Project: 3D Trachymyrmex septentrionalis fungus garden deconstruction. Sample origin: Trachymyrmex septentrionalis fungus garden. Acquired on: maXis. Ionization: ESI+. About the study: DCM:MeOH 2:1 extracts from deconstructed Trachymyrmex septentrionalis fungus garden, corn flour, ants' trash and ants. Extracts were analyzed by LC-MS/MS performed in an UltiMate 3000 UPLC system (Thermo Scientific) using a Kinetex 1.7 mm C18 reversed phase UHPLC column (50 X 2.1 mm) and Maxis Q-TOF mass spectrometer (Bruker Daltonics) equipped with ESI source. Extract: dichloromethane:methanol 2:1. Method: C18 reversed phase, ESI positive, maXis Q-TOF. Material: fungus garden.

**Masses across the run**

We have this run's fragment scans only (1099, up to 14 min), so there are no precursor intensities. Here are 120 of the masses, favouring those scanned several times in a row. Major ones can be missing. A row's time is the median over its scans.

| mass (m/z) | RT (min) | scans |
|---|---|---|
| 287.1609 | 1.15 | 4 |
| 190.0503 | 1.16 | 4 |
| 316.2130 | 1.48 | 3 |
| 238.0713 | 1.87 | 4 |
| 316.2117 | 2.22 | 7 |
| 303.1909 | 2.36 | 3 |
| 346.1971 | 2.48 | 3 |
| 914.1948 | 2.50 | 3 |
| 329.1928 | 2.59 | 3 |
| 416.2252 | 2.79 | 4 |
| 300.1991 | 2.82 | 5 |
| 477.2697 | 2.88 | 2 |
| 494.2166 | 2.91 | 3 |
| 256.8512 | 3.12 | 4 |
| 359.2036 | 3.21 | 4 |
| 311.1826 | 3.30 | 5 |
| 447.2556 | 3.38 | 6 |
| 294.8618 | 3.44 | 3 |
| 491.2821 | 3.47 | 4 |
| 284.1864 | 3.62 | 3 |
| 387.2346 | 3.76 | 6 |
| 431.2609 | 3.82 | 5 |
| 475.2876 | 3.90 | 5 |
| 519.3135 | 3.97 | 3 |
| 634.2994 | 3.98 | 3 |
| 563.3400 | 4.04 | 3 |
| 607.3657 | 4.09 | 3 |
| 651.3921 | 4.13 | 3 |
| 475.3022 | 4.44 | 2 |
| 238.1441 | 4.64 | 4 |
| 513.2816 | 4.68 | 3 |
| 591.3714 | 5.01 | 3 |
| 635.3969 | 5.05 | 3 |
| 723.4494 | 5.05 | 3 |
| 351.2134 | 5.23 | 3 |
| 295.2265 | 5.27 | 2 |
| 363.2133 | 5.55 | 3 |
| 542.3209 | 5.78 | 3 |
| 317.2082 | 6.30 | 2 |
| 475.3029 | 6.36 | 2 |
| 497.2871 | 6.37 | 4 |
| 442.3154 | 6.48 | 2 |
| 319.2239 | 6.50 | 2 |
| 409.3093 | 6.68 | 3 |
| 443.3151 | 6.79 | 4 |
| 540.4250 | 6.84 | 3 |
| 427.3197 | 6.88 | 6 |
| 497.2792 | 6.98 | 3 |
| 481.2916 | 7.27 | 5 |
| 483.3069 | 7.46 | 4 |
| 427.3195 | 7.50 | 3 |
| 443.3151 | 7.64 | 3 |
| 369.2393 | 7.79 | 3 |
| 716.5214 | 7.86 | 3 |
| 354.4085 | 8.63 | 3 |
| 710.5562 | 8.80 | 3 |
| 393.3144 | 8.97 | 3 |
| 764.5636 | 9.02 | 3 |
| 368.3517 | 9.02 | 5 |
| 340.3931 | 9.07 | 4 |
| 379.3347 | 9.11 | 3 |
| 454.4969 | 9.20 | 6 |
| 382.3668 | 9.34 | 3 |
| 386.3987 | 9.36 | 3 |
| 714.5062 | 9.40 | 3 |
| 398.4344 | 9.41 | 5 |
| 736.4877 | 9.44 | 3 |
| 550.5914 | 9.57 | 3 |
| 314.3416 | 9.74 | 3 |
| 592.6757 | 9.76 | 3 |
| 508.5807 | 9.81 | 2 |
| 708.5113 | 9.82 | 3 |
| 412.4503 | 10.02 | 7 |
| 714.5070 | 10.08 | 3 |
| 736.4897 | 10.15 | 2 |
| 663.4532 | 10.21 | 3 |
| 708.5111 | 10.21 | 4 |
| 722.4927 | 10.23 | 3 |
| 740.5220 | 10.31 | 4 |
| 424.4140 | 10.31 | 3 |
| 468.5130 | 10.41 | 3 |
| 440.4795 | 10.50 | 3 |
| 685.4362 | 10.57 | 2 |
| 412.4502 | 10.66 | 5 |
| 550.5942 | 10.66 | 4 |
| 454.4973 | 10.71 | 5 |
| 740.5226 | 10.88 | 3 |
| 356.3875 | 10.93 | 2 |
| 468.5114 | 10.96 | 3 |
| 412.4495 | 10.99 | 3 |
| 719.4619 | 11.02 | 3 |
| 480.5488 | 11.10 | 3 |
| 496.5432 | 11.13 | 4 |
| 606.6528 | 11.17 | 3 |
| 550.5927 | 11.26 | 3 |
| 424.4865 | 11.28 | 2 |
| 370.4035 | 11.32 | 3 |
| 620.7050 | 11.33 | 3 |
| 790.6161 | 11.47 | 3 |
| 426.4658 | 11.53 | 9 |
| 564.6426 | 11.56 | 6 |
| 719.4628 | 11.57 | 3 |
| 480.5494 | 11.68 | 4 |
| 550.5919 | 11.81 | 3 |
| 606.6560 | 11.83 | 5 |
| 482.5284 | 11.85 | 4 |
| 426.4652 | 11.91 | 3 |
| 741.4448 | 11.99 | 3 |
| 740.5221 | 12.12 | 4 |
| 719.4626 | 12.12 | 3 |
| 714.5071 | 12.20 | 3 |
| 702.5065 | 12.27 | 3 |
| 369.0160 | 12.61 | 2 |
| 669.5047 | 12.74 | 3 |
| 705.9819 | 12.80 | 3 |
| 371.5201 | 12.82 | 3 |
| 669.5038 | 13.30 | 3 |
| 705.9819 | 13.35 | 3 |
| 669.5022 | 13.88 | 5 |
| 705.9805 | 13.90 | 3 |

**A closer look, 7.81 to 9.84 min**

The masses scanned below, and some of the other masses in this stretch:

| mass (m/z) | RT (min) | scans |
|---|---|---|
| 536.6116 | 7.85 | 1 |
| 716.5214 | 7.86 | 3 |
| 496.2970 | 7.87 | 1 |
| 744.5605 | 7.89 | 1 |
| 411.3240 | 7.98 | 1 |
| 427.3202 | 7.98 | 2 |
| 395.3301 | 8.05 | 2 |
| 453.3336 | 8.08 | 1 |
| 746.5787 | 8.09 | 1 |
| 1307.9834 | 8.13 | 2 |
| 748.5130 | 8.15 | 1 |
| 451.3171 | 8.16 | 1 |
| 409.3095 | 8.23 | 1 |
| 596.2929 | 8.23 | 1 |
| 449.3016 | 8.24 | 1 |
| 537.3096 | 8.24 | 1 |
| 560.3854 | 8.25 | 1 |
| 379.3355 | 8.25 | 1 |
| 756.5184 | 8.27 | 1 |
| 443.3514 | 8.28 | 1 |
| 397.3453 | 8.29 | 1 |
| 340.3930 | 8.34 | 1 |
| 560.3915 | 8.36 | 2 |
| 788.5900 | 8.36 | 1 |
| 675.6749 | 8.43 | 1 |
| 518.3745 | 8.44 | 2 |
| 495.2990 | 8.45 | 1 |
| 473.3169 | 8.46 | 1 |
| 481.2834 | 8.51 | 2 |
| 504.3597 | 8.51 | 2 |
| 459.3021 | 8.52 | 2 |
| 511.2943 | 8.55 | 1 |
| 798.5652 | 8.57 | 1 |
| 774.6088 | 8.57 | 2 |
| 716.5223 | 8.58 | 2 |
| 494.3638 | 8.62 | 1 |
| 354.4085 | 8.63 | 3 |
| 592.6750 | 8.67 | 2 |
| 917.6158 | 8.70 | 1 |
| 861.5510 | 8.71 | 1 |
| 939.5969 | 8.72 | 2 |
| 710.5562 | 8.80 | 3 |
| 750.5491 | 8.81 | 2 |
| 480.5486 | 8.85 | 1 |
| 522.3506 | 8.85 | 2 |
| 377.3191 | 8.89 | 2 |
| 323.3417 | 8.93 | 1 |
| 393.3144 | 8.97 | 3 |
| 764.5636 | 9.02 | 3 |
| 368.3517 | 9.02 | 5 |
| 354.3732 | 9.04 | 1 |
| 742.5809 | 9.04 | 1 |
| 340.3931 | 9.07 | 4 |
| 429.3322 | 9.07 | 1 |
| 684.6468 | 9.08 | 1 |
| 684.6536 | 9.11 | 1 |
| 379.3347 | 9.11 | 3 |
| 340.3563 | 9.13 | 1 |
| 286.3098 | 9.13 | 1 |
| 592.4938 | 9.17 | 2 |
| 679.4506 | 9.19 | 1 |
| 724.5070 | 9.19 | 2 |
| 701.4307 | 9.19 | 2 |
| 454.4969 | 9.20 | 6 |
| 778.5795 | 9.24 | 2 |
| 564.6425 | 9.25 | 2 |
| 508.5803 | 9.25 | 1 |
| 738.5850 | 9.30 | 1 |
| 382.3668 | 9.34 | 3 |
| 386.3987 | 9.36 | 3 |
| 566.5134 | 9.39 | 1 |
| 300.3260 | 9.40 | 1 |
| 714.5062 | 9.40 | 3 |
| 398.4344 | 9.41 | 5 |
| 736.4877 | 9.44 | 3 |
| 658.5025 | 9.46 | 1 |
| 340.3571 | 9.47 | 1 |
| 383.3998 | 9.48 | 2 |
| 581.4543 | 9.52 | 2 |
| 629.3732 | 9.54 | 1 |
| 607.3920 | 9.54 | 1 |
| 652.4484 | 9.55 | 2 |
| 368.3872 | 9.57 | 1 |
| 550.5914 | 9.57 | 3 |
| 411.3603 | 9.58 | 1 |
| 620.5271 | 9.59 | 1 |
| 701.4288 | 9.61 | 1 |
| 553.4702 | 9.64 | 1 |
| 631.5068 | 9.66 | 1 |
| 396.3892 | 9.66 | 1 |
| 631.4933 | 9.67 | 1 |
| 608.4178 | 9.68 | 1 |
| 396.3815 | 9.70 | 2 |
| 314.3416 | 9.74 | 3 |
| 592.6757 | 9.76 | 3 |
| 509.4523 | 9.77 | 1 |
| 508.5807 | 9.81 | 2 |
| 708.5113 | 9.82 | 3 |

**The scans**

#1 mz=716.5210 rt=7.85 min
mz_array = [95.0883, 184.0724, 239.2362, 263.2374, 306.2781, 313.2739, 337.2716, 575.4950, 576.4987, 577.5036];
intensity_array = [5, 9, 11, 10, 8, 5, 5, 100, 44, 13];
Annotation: Composition C39H75NO8P+; not identified further. Class: Glycerophospholipids. A better scan would help confirm this.
Fragment ions: 239.2362: C16H31O+ | 263.2374: C18H31O+ | 306.2781: C20H36NO+ | 313.2739: C19H37O3+

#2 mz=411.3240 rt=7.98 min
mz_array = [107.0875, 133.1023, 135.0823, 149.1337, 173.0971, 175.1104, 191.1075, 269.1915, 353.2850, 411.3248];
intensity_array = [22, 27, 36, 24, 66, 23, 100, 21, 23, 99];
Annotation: Composition C28H43O2+; not identified further. Class: Steroids and steroid derivatives.
Fragment ions: 133.1023: C10H13+ | 149.1337: C11H17+ | 173.0971: C12H13O+ | 191.1075: C12H15O2+ | 269.1915: C19H25O+ | 353.2850: C25H37O+ loss of C3H6O | 411.3248: C28H43O2+ (precursor)
Structure candidates, most likely first: C=C(C=CC(C)C1CCC2C3C(=O)C=C4CC(O)CCC4(C)C3CCC12C)C(C)C as [M+H]+ (in silico) 6% | Ergosterol peroxide, CC(C)C(C)C=CC(C)C1CCC2C1(C)CCC1C23C=CC2(CC(O)CCC12C)OO3 as [M+H-H2O]+ 5% | not listed 89%

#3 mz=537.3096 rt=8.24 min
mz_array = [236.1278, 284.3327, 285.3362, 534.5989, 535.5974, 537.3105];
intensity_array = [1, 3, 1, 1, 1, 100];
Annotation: Best ion formula, uncertain: C31H47NaO4P+. Another ion of the same compound would help confirm this.

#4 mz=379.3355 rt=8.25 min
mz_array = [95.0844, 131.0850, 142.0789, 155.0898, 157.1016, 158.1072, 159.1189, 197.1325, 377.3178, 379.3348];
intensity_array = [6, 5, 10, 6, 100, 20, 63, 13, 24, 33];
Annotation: Best ion formula, uncertain: C28H43+. A better scan would help confirm this.
Fragment ions: 131.0850: C10H11+ | 157.1016: C12H13+ | 197.1325: C15H17+ | 379.3348: C28H43+ (precursor)

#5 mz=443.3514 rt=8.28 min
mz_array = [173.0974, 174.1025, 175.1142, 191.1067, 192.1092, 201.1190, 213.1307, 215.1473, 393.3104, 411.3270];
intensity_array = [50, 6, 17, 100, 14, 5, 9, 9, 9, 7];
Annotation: Ion C29H47O3+, likely [M+H]+ of C29H46O3; structure open.
Fragment ions: 173.0974: C12H13O+ | 191.1067: C12H15O2+ | 411.3270: C28H43O2+ loss of CH4O

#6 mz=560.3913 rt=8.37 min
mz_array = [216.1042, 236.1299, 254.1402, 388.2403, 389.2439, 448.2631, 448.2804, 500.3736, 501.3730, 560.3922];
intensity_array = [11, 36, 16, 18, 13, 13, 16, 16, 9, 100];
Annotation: Best ion formula, uncertain: C31H55NNaO6+. A better scan would help confirm this.

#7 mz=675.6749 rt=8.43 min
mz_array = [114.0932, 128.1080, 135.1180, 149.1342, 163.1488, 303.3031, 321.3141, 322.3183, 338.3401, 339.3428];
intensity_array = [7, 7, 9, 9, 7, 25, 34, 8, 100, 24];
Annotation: Composition C44H87N2O2+; not identified further.

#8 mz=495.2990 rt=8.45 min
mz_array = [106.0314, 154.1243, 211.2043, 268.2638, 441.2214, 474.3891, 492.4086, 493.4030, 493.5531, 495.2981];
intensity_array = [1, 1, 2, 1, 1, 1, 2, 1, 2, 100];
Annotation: Composition C29H45NaO3P+; not identified further. Another ion of the same compound would help confirm this.

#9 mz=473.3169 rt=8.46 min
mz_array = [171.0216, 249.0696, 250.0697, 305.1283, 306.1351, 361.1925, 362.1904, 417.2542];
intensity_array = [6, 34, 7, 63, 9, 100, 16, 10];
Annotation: Ion C29H46O3P+, likely [M+H]+ of C29H45O3P; structure open.

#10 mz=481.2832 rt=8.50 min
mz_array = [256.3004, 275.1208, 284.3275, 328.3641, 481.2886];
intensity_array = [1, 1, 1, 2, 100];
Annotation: Composition C28H43NaO3P+; not identified further. Another ion of the same compound would help confirm this.

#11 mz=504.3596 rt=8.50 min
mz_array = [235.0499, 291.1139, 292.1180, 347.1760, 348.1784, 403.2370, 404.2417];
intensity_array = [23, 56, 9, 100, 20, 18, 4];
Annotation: [M+NH4]+ of C30H47O3P; best candidate, uncertain: bis(2,4-ditert-butylphenyl) ethyl phosphite, CCOP(Oc1ccc(C(C)(C)C)cc1C(C)(C)C)Oc1ccc(C(C)(C)C)cc1C(C)(C)C. A better scan would help confirm this.
Fragment ions: 291.1139: C16H20O3P+ | 347.1760: C20H28O3P+
Structure candidates for C30H47O3P [M+NH4]+, most likely first: bis(2,4-ditert-butylphenyl) ethyl phosphite, CCOP(Oc1ccc(C(C)(C)C)cc1C(C)(C)C)Oc1ccc(C(C)(C)C)cc1C(C)(C)C 58% | not listed 42%

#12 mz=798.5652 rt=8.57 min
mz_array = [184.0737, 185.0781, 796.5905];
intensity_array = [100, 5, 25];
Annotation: Lipid PC 36:4;O (C44H80NO9P, [M+H]+); chains and positions are not fixed.
Fragment ions: 184.0737: C5H15NO4P+

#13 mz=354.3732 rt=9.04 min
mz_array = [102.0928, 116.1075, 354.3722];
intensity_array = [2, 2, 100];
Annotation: Composition C23H48NO+; not identified further.
Fragment ions: 102.0928: C5H12NO+ | 116.1075: C6H14NO+ | 354.3722: C23H48NO+ (precursor)
Structure candidates, most likely first: 4-methyl-4-octadecylmorpholin-4-ium, CCCCCCCCCCCCCCCCCC[N+]1(C)CCOCC1 as [M]+ 13% | N-octadecylpentanamide, CCCCCCCCCCCCCCCCCCNC(=O)CCCC as [M+H]+ 5% | 2-methyl-4-octadecylmorpholine, CCCCCCCCCCCCCCCCCCN1CCOC(C)C1 as [M+H]+ 4% | not listed 78%

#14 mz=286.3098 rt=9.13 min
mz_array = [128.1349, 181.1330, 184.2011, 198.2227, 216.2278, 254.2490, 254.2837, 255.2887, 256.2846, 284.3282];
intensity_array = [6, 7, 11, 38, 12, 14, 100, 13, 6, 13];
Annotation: Ion C18H40NO+, likely [M+H]+ of C18H39NO; structure open. A better scan would help confirm this.
Fragment ions: 198.2227: C13H28N+ loss of C5H12O | 254.2837: C17H36N+ loss of CH4O

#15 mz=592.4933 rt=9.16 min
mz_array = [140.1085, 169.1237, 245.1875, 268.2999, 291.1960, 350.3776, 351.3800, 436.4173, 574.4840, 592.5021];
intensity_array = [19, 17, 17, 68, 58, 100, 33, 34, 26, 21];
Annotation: Ion C36H66NO5+, likely [M+H]+ of C36H65NO5; structure open.
Fragment ions: 140.1085: C8H14NO+ | 169.1237: C10H17O2+ | 268.2999: C18H38N+ | 291.1960: C18H27O3+ | 350.3776: C24H48N+ | 436.4173: C28H54NO2+ | 574.4840: C36H64NO4+ loss of H2O | 592.5021: C36H66NO5+ (precursor)

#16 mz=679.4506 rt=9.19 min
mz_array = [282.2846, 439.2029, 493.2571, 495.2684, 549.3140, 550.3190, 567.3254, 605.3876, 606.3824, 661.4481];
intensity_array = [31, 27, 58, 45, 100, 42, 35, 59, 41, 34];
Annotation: Not annotated.

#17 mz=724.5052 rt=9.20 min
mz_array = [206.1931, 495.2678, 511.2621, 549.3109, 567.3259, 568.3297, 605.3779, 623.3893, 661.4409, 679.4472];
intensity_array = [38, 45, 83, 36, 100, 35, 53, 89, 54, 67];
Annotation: Mass differences fit C2H7N to 679.4472.

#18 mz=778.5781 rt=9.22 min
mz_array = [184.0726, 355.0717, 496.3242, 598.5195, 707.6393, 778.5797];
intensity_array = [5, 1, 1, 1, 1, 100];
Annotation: Precursor ion composition C45H81NO7P+; no structure assigned.
Fragment ions: 598.5195: C39H68NO3+ | 778.5797: C45H81NO7P+ (precursor)

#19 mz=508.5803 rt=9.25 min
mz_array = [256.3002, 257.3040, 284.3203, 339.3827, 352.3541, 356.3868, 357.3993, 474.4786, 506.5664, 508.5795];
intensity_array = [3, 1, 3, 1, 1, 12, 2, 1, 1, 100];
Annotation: Best ion formula, uncertain: C35H74N+. A better scan would help confirm this.

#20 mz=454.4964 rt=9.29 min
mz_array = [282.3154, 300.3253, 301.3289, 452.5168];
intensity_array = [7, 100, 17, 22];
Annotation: Best ion formula, uncertain: C30H64NO+.
Fragment ions: 282.3154: C19H40N+ | 300.3253: C19H42NO+

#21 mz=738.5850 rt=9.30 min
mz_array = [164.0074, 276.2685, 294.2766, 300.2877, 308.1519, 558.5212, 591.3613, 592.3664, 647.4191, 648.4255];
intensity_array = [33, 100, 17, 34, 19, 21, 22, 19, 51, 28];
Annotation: Best ion formula, uncertain: C43H80NO8+.

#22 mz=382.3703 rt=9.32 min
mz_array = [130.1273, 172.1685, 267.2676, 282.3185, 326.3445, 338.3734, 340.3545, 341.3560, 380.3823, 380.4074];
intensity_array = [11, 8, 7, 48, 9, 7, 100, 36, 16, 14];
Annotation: Best ion formula, uncertain: C24H48NO2+. A better scan would help confirm this.

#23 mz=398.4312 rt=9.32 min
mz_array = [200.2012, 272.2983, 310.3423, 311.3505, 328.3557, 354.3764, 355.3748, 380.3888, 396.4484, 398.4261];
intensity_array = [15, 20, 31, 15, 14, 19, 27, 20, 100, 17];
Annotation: No annotation.

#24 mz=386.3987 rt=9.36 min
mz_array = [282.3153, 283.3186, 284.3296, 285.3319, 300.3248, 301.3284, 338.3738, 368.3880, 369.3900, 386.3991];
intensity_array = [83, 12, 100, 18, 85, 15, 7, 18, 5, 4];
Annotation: Best ion formula, uncertain: C24H52NO2+. Another ion of the same compound would help confirm this.

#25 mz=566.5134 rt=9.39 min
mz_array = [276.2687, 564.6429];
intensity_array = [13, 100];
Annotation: Best ion formula, uncertain: C35H68NO4+. Some main peaks are unassigned, so the spectrum may be mixed.

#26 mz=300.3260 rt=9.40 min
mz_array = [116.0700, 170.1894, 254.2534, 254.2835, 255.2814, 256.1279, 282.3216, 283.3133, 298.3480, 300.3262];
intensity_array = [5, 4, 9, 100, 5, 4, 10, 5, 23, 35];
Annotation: Tentative formulas, best first: C19H42NO+ 0.09.

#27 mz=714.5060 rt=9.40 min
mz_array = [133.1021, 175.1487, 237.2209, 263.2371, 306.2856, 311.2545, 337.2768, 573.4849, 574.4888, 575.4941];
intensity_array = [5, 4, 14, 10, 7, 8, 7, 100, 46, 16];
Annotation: phosphatidylethanolamine; PE 34:3; C39H72NO8P; [M+H]+.
Fragment ions: 133.1021: C10H13+ | 175.1487: C13H19+ | 237.2209: C16H29O+ | 263.2371: C18H31O+ | 337.2768: C21H37O3+

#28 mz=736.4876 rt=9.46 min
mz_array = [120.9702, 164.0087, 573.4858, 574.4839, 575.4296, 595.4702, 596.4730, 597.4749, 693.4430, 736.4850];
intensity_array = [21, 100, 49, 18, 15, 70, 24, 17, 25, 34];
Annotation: Appears at about the same time as scan 27, and the two masses fit one molecule, C39H72NO8P, as [M+H]+ there and [M+Na]+ here. So this ion is probably C39H72NNaO8P+.
Fragment ions: 164.0087: C2H8NNaO4P+ | 573.4858: C35H66NaO4+ | 595.4702: C37H64NaO4+ | 736.4850: C39H72NNaO8P+ (precursor)

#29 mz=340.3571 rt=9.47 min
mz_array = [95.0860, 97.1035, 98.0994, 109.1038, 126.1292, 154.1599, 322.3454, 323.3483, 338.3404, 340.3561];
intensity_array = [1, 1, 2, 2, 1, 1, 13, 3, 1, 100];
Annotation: Composition C22H46NO+; not identified further.

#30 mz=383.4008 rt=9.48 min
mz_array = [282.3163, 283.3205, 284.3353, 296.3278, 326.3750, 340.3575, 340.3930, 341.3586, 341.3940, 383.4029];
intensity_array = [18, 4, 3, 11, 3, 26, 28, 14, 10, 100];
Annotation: Ion C24H51N2O+, likely [M+H]+ of C24H50N2O; structure open. A better scan would help confirm this.
Fragment ions: 282.3163: C19H40N+ | 340.3575: C22H46NO+ loss of C2H5N | 340.3930: C23H50N+ loss of HNCO | 383.4029: C24H51N2O+ (precursor)
Structure candidates for C24H50N2O [M+H]+, most likely first: CCCCCCCCCCCCCCCCCCNCCCCNC(C)=O 37% | not listed 63%

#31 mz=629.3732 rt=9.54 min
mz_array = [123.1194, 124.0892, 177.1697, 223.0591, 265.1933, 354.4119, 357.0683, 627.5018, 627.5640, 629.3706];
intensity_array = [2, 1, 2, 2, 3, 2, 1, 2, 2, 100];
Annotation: Best ion formula, uncertain: C38H55NaO4P+. Another ion of the same compound would help confirm this.

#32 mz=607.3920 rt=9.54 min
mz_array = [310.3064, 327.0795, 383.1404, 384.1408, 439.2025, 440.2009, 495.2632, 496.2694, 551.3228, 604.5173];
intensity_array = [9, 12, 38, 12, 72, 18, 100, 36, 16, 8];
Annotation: Best ion formula, uncertain: C38H56O4P+. A better scan would help confirm this.

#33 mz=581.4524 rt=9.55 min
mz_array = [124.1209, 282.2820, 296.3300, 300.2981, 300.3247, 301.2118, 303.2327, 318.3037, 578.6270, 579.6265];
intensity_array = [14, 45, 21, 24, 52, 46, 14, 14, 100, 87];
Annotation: Composition C36H62NaO4+; not identified further. A better scan would help confirm this. Some main peaks are unassigned, so the spectrum may be mixed.

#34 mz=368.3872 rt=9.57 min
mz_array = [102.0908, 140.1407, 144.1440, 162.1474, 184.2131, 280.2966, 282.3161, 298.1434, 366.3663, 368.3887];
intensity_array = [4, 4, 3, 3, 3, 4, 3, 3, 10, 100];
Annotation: Best ion formula, uncertain: C24H50NO+. A better scan would help confirm this.

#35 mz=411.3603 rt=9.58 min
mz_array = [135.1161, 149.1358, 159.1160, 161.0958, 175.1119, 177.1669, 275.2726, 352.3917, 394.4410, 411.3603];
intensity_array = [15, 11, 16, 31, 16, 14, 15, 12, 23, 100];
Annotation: Unknown.

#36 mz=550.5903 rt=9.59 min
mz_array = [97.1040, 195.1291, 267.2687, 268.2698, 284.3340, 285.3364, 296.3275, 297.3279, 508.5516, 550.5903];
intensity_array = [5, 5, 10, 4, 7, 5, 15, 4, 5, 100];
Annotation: Best ion formula, uncertain: C37H76NO+. A better scan would help confirm this.

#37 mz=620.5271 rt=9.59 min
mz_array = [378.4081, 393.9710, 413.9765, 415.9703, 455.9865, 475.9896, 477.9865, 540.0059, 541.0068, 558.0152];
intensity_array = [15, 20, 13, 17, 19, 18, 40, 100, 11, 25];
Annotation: Best ion formula, uncertain: C38H70NO5+. Some main peaks are unassigned, so the spectrum may be mixed.

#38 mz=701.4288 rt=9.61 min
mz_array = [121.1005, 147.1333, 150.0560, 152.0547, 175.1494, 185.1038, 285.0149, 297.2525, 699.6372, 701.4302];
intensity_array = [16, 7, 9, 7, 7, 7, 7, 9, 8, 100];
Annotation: Best ion formula, uncertain: C42H63NaO5P+. Another ion of the same compound would help confirm this.

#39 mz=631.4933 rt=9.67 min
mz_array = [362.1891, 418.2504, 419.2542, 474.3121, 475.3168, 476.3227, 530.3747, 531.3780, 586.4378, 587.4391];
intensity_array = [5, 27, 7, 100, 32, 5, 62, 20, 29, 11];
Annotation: Best ion formula, uncertain: C37H68NaO6+. A better scan would help confirm this. Some main peaks are unassigned, so the spectrum may be mixed.

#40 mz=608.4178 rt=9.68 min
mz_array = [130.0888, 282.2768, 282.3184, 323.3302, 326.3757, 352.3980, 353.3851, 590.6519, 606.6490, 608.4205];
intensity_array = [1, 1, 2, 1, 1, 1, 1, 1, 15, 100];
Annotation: Best ion formula, uncertain: C36H60NNaO3P+. Another ion of the same compound would help confirm this.

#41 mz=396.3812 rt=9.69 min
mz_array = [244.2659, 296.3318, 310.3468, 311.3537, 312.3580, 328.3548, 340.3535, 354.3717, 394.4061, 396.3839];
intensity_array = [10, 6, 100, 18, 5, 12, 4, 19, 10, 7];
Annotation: Best ion formula, uncertain: C25H50NO2+. A better scan would help confirm this.
Fragment ions: 244.2659: C15H34NO+ | 296.3318: C20H42N+ | 310.3468: C21H44N+ loss of C4H6O2 | 396.3839: C25H50NO2+ (precursor)

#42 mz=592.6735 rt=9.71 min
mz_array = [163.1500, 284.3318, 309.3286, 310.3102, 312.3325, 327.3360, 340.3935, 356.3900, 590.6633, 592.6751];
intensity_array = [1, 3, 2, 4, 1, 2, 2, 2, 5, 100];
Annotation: Best ion formula, uncertain: C41H86N+.

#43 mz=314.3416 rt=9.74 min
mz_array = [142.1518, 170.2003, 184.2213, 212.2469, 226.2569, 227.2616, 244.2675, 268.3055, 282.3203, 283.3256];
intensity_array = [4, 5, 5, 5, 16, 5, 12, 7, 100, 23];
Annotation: Best ion formula, uncertain: C20H44NO+. Some main peaks are unassigned, so the spectrum may be mixed.

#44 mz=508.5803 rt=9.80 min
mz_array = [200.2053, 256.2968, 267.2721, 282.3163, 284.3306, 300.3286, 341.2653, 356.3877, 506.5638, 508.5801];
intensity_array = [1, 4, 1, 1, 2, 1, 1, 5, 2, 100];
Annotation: Composition C35H74N+; not identified further. A better scan would help confirm this.

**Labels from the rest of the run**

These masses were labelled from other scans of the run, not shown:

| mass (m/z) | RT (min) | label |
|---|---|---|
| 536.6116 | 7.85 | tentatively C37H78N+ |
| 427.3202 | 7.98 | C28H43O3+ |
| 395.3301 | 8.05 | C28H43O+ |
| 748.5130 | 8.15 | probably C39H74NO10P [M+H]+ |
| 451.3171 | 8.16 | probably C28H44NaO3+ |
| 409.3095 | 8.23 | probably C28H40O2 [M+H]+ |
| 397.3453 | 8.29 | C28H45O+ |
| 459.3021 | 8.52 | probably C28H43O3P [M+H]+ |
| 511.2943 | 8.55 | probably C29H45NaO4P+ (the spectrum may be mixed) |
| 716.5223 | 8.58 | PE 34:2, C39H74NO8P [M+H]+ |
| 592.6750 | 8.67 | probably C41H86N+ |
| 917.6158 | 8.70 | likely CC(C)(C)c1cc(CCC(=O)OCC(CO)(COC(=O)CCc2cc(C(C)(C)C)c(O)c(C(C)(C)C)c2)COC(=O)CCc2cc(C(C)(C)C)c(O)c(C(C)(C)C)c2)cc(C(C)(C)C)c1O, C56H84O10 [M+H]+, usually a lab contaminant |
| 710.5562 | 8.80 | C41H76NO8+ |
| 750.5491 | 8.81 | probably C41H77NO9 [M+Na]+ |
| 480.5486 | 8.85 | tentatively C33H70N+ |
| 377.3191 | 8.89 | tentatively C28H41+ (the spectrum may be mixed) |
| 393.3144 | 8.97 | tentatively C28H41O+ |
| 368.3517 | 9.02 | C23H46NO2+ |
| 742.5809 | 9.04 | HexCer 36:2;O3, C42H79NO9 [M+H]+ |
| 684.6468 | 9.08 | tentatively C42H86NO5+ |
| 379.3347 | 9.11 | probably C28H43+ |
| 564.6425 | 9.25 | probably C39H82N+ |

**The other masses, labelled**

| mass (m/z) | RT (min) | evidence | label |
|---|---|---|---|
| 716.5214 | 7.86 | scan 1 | probably C39H75NO8P+ |
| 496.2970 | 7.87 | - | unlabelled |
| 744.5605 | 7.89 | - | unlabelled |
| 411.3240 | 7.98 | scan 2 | C28H43O2+ |
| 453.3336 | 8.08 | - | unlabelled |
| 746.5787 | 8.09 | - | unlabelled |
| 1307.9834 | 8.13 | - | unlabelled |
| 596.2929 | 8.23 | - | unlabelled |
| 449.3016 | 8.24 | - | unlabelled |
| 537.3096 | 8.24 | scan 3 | tentatively C31H47NaO4P+ |
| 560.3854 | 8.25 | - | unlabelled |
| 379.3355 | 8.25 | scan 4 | tentatively C28H43+ |
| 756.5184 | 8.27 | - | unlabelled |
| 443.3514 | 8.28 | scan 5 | probably C29H46O3 [M+H]+ |
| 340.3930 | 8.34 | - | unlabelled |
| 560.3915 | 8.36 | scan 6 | tentatively C31H55NNaO6+ |
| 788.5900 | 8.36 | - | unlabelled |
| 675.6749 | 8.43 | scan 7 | probably C44H87N2O2+ |
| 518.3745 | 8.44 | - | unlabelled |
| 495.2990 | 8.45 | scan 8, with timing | probably [M+Na]+ of the molecule that gives 473.3169 (C29H45O3P) |
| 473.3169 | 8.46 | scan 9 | probably C29H45O3P [M+H]+ |
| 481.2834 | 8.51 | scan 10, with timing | probably [M+Na]+ of the molecule that gives 459.3021 (C28H43O3P) |
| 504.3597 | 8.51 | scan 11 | tentatively bis(2,4-ditert-butylphenyl) ethyl phosphite, C30H47O3P [M+NH4]+, usually a lab contaminant |
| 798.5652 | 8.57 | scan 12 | PC 36:4;O, C44H80NO9P [M+H]+ |
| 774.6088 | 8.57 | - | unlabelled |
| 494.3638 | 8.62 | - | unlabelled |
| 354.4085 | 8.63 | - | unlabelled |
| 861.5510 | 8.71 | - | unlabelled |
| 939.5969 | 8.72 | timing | probably [M+Na]+ of the molecule that gives 917.6158 (C56H84O10), usually a lab contaminant |
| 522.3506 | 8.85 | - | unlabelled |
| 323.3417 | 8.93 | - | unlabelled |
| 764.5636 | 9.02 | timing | probably [M+Na]+ of the molecule that gives 742.5809 (HexCer 36:2;O3) |
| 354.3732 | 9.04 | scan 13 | C23H48NO+ |
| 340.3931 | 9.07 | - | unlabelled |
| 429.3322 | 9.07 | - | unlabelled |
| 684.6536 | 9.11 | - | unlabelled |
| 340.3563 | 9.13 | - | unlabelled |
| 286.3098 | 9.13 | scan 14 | probably C18H39NO [M+H]+ |
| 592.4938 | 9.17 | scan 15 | probably C36H65NO5 [M+H]+ |
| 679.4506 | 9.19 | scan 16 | unlabelled |
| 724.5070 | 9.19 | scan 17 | unlabelled |
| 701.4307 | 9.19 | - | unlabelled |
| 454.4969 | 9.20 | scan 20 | tentatively C30H64NO+ |
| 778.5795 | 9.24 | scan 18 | C45H81NO7P+ |
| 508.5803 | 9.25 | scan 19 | tentatively C35H74N+ |
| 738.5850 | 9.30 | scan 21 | tentatively C43H80NO8+ |
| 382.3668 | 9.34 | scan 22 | tentatively C24H48NO2+ |
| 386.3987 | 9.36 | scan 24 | tentatively C24H52NO2+ |
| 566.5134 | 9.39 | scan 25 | tentatively C35H68NO4+ (the spectrum may be mixed) |
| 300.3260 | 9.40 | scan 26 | unlabelled |
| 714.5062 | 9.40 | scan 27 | PE 34:3, C39H72NO8P [M+H]+ |
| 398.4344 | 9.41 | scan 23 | unlabelled |
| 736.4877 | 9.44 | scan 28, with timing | probably [M+Na]+ of the molecule that gives 714.5062 (PE 34:3) |
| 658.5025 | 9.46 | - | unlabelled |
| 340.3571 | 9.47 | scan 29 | probably C22H46NO+ |
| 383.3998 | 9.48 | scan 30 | probably C24H50N2O [M+H]+ |
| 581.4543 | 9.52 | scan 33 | probably C36H62NaO4+ (the spectrum may be mixed) |
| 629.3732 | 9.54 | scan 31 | tentatively C38H55NaO4P+ |
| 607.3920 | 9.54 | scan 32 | tentatively C38H56O4P+ |
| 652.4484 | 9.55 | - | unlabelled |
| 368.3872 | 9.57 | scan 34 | tentatively C24H50NO+ |
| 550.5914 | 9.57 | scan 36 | tentatively C37H76NO+ |
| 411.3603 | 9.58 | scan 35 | unlabelled |
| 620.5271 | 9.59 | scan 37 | tentatively C38H70NO5+ (the spectrum may be mixed) |
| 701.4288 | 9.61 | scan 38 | tentatively C42H63NaO5P+ |
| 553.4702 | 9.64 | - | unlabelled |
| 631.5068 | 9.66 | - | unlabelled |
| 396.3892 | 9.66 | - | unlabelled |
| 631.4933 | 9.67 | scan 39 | tentatively C37H68NaO6+ (the spectrum may be mixed) |
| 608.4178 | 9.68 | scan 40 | tentatively C36H60NNaO3P+ |
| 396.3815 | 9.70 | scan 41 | tentatively C25H50NO2+ |
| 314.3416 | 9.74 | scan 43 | tentatively C20H44NO+ (the spectrum may be mixed) |
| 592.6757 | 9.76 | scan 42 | tentatively C41H86N+ |
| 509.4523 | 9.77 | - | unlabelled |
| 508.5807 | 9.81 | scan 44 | probably C35H74N+ |
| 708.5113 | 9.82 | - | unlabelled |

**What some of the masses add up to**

- At 8.46 min, 2 masses probably come from one molecule, C29H45O3P: 473.3169 [M+H]+ and 495.2990 [M+Na]+.
- At 8.52 min, 2 masses probably come from one molecule, C28H43O3P: 459.3021 [M+H]+ and 481.2834 [M+Na]+.
- At 8.70 min, 2 masses probably come from one molecule, likely CC(C)(C)c1cc(CCC(=O)OCC(CO)(COC(=O)CCc2cc(C(C)(C)C)c(O)c(C(C)(C)C)c2)COC(=O)CCc2cc(C(C)(C)C)c(O)c(C(C)(C)C)c2)cc(C(C)(C)C)c1O (C56H84O10), usually a lab contaminant: 917.6158 [M+H]+ and 939.5969 [M+Na]+.
- At 9.04 min, 2 masses probably come from one molecule, HexCer 36:2;O3 (C42H79NO9): 742.5809 [M+H]+ and 764.5636 [M+Na]+.
- At 9.40 min, 2 masses probably come from one molecule, PE 34:3 (C39H72NO8P): 714.5062 [M+H]+ and 736.4877 [M+Na]+.